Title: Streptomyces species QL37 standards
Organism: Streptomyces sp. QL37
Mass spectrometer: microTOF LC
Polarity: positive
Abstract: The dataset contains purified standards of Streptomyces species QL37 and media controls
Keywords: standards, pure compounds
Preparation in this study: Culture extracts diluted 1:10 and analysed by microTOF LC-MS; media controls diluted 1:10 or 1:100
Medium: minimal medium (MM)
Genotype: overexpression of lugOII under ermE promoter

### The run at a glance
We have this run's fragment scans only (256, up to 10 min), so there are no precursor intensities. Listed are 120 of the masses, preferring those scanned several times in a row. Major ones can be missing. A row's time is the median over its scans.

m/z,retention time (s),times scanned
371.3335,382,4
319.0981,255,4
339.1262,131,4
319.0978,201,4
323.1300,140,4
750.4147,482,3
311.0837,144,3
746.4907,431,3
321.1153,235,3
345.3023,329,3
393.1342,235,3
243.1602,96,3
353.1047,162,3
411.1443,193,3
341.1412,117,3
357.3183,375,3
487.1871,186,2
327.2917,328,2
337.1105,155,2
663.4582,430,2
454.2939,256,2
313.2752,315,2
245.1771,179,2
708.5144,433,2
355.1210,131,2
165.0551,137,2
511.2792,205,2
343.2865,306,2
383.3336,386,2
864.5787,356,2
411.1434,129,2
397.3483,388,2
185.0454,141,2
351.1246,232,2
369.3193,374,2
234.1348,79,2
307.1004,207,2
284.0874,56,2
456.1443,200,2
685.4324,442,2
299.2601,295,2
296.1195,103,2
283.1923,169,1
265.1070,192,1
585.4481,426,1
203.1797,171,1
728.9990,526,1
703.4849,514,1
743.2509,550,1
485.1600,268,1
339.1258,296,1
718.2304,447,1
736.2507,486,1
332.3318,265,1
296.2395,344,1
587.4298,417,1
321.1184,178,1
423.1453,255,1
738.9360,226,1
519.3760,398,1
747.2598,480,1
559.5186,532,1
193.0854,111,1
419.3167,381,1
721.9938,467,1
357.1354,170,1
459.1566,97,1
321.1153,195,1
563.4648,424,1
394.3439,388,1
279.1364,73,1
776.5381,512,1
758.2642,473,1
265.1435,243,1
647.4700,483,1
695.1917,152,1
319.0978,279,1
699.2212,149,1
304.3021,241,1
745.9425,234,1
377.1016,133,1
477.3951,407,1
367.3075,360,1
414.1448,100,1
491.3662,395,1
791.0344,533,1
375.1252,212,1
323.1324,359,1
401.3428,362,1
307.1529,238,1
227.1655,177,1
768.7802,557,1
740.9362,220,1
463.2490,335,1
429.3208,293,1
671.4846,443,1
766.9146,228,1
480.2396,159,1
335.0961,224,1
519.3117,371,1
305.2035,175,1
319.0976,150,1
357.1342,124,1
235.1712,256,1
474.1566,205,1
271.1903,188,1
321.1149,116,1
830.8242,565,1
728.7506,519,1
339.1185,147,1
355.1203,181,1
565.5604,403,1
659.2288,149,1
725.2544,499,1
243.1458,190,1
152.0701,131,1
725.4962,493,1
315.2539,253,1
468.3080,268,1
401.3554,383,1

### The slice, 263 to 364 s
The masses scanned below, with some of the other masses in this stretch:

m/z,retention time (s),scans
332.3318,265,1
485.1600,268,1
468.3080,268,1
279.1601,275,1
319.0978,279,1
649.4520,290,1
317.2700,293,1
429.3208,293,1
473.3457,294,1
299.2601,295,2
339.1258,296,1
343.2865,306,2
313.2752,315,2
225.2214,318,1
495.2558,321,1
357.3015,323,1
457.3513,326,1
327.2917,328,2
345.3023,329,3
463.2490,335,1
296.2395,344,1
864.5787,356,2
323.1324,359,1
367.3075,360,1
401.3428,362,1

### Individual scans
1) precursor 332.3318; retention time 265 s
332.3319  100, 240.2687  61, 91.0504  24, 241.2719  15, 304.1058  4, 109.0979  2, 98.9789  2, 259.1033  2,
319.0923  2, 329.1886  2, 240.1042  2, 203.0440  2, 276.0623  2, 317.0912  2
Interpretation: [M]+ of C23H42N; probably Benzyl-dimethyl-tetradecylammonium, CCCCCCCCCCCCCC[N+](C)(C)Cc1ccccc1 or a near isomer. This scan alone may not settle the call. (p = 0.82).
Annotated peaks:
240.2687 C16H34N+ (C7H8 lost)
332.3319 C23H42N+ (precursor)
Candidates, with the chance of each:
Benzyl-dimethyl-tetradecylammonium, CCCCCCCCCCCCCC[N+](C)(C)Cc1ccccc1 as [M]+, p=0.38
N-benzylhexadecan-1-amine, CCCCCCCCCCCCCCCCNCc1ccccc1 as [M+H]+, p=0.04
Piptamine(antibiotic), CCCCCCCCCCCCCCCN(C)Cc1ccccc1 as [M+H]+, p=0.03
other, p=0.55

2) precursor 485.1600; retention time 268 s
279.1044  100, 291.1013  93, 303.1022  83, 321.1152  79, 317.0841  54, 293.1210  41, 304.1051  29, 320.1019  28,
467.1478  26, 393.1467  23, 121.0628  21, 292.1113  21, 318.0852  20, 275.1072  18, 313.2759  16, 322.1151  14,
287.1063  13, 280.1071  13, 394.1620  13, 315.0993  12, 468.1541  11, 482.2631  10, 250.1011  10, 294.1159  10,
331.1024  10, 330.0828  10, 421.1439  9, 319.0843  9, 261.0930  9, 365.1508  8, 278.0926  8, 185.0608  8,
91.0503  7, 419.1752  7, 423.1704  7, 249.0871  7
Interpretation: Precursor loses H2O to 467.1478. Candidate ion formulas, none certain: C24H25N2O9+, score 0.10. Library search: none.

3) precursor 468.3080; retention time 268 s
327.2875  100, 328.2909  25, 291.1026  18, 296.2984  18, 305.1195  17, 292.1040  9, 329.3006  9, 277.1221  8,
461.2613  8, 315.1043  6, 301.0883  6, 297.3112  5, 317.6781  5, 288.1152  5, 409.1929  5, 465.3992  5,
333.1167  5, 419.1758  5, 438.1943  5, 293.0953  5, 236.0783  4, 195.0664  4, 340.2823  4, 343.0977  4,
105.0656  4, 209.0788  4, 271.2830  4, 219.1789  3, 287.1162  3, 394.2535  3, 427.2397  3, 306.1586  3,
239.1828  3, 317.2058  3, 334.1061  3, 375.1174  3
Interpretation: Tentative composition C22H47NO7P+. (p = 0.58). Likely class: Glycerophospholipids.
Annotated peaks:
327.2875 C20H39O3+

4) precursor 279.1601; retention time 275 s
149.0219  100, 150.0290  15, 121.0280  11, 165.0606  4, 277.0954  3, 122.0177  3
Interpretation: Tentatively Dibutyl phthalate, CCCCOC(=O)c1ccccc1C(=O)OCCCC or a related isomer (C16H22O4, [M+H]+). (p = 0.52). Likely class: Benzene and substituted derivatives.
Annotated peaks:
121.0280 C7H5O2+
149.0219 C8H5O3+

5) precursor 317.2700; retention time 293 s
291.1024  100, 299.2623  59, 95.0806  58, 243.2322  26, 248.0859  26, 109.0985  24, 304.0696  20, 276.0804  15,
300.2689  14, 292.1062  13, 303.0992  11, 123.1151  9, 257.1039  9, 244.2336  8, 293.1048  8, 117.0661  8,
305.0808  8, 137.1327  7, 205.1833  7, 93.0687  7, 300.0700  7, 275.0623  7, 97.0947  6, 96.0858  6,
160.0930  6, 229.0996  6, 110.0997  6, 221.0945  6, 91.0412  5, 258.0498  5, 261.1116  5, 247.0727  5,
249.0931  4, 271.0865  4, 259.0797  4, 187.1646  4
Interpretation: Tentative composition C18H37O4+. Some main peaks are unassigned, so the spectrum may be mixed.

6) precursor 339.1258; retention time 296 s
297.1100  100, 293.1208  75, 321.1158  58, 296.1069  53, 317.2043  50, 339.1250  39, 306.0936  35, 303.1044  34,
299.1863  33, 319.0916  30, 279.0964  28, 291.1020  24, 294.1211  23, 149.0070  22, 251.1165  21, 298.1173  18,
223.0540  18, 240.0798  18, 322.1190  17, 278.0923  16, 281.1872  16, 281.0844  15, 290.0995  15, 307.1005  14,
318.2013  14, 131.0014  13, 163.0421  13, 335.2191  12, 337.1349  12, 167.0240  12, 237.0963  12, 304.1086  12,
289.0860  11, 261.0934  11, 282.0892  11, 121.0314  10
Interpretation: Tentative composition C20H19O5+.

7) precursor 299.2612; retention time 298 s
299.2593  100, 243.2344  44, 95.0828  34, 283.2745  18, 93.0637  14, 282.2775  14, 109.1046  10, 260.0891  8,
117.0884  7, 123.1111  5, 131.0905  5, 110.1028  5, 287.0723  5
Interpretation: The ion is C18H35O3+. This scan alone may not settle the call.

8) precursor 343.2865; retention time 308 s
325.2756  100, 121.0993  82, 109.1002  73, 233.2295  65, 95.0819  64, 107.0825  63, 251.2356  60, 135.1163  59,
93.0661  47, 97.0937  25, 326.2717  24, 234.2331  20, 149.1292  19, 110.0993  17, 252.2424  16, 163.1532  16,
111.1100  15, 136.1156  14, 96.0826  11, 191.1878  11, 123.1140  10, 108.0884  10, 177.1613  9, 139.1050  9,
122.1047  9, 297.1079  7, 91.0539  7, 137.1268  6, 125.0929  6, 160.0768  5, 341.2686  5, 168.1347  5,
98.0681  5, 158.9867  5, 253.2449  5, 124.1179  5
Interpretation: Likely formula C20H38O4 ([M+H]+, ion C20H39O4+).

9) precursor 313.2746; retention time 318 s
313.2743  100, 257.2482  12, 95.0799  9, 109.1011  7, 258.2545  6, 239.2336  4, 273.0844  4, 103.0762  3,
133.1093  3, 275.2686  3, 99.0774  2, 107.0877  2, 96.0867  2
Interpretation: The ion is C19H37O3+. (p = 0.92).
Annotated peaks:
103.0762 C5H11O2+
109.1011 C8H13+
257.2482 C16H33O2+ (C3H4O lost)
313.2743 C19H37O3+ (precursor)

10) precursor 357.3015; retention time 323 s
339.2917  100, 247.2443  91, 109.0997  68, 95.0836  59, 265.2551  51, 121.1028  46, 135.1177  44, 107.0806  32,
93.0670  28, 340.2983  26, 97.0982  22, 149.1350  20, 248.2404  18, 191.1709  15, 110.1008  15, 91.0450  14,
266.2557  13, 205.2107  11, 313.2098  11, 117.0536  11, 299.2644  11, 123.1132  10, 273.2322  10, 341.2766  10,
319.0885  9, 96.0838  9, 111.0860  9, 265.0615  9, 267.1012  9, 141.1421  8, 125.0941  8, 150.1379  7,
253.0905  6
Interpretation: Likely formula C21H40O4 ([M+H]+, ion C21H41O4+). (p = 0.92). Likely class: Glycerolipids.
Annotated peaks:
109.0997 C8H13+
117.0536 C5H9O3+
121.1028 C9H13+
135.1177 C10H15+
247.2443 C18H31+
265.2551 C18H33O+ (C3H8O3 lost)
339.2917 C21H39O3+ (H2O lost)

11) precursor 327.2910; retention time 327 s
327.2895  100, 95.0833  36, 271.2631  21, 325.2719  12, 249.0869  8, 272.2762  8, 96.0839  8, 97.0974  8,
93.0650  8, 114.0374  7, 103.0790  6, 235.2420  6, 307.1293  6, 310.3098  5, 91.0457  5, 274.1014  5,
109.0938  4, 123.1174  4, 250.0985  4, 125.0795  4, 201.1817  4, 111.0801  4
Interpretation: Tentative composition C20H39O3+. This ion alone may not settle the call.

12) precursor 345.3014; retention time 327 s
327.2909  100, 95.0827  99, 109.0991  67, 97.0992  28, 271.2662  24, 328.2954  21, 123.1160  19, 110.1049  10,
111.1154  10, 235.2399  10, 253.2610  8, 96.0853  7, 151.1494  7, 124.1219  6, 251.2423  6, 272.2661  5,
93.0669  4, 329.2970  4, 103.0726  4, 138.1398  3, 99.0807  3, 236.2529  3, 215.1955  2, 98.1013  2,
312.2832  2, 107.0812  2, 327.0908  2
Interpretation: Probably MG 17:0, C20H40O4, as [M+H]+.

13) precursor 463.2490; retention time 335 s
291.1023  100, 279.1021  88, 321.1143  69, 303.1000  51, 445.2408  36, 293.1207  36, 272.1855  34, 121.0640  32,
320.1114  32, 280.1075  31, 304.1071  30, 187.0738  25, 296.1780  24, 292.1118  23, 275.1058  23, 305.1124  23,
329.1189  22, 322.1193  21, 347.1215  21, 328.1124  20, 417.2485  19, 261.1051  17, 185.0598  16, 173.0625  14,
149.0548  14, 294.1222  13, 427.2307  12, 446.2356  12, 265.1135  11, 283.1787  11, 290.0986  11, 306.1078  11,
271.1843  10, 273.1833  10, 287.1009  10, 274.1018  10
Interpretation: Tentative composition C29H35O5+. (p = 0.65).
Annotated peaks:
121.0640 C8H9O+
185.0598 C12H9O2+
187.0738 C12H11O2+
273.1833 C18H25O2+
275.1058 C19H15O2+
279.1021 C18H15O3+
291.1023 C19H15O3+
303.1000 C20H15O3+
321.1143 C20H17O4+
427.2307 C29H31O3+ (2 H2O lost)
445.2408 C29H33O4+ (H2O lost)

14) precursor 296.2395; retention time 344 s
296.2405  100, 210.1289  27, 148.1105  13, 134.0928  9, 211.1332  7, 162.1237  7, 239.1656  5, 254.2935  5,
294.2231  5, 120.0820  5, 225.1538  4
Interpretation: Likely formula C21H29N ([M+H]+, ion C21H30N+). (p = 0.92).
Annotated peaks:
120.0820 C8H10N+
148.1105 C10H14N+
210.1289 C15H16N+ (C6H14 lost)
296.2405 C21H30N+ (precursor)

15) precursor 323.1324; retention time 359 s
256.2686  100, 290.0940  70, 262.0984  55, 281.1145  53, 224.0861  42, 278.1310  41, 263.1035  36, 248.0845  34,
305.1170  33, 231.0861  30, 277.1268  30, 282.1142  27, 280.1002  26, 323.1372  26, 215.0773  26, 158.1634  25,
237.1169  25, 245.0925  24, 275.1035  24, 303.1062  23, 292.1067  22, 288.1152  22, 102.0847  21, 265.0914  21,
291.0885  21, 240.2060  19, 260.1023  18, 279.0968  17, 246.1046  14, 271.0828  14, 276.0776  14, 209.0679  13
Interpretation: Precursor loses CH2O2 to 277.1268. No formula scored well. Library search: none.

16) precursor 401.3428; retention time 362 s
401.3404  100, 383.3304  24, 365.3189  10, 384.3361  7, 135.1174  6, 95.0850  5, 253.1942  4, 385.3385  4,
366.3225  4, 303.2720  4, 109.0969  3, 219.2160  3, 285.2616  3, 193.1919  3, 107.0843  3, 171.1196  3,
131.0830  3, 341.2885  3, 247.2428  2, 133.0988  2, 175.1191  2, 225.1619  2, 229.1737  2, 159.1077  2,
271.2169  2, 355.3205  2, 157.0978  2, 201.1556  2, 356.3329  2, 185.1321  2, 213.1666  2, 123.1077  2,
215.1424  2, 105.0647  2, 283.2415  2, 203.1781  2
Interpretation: The ion is C27H45O2+. (p = 0.99).
Annotated peaks:
95.0850 C7H11+
107.0843 C8H11+
135.1174 C10H15+
185.1321 C14H17+
203.1781 C15H23+
215.1424 C15H19O+
247.2428 C18H31+
283.2415 C21H31+
365.3189 C27H41+ (2 H2O lost)
383.3304 C27H43O+ (H2O lost)
401.3404 C27H45O2+ (precursor)
Candidates for C27H44O2 [M+H]+, with the chance of each:
alfacalcidol, C=C1C(=CC=C2CCCC3(C)C2CCC3C(C)CCCC(C)C)CC(O)CC1O, p=0.25
CC(C)CCCC(C)C1CCC2C3CC4=C5CC(O)CC(O4)C5(C)C3CCC12C, p=0.06
7-Dehydrocholesterol 5,6-oxide, CC(C)CCCC(C)C1CCC2C3=CC4OC45CC(O)CCC5(C)C3CCC21C, p=0.06
other, p=0.63

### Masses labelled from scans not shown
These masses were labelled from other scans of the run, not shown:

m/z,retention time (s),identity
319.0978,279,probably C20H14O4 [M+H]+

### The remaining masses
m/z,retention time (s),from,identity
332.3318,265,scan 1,"likely Benzyl-dimethyl-tetradecylammonium or an isomer, C23H42N [M]+, usually a lab contaminant"
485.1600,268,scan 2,not assigned
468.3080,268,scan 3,tentatively C22H47NO7P+
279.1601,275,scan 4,"tentatively Dibutyl phthalate or an isomer, C16H22O4 [M+H]+, usually a lab contaminant"
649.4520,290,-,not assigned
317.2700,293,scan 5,tentatively C18H37O4+ (the spectrum may be mixed)
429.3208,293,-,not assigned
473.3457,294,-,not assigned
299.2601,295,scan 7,probably C18H35O3+
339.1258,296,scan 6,tentatively C20H19O5+
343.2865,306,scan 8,probably C20H38O4 [M+H]+
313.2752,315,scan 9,C19H37O3+
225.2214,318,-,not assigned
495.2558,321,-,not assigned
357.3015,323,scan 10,probably C21H40O4 [M+H]+
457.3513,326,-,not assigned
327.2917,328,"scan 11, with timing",probably [M+H-H2O]+ of the molecule that gives 345.3023 (likely MG 17:0)
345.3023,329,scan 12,"likely MG 17:0, C20H40O4 [M+H]+"
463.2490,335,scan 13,tentatively C29H35O5+
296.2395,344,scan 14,probably C21H29N [M+H]+
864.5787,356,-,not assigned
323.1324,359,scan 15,not assigned
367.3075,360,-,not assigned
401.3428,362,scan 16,C27H45O2+

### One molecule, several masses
- At 329 s, 2 masses probably come from one molecule, likely MG 17:0 (C20H40O4): 345.3023 [M+H]+ and 327.2917 [M+H-H2O]+.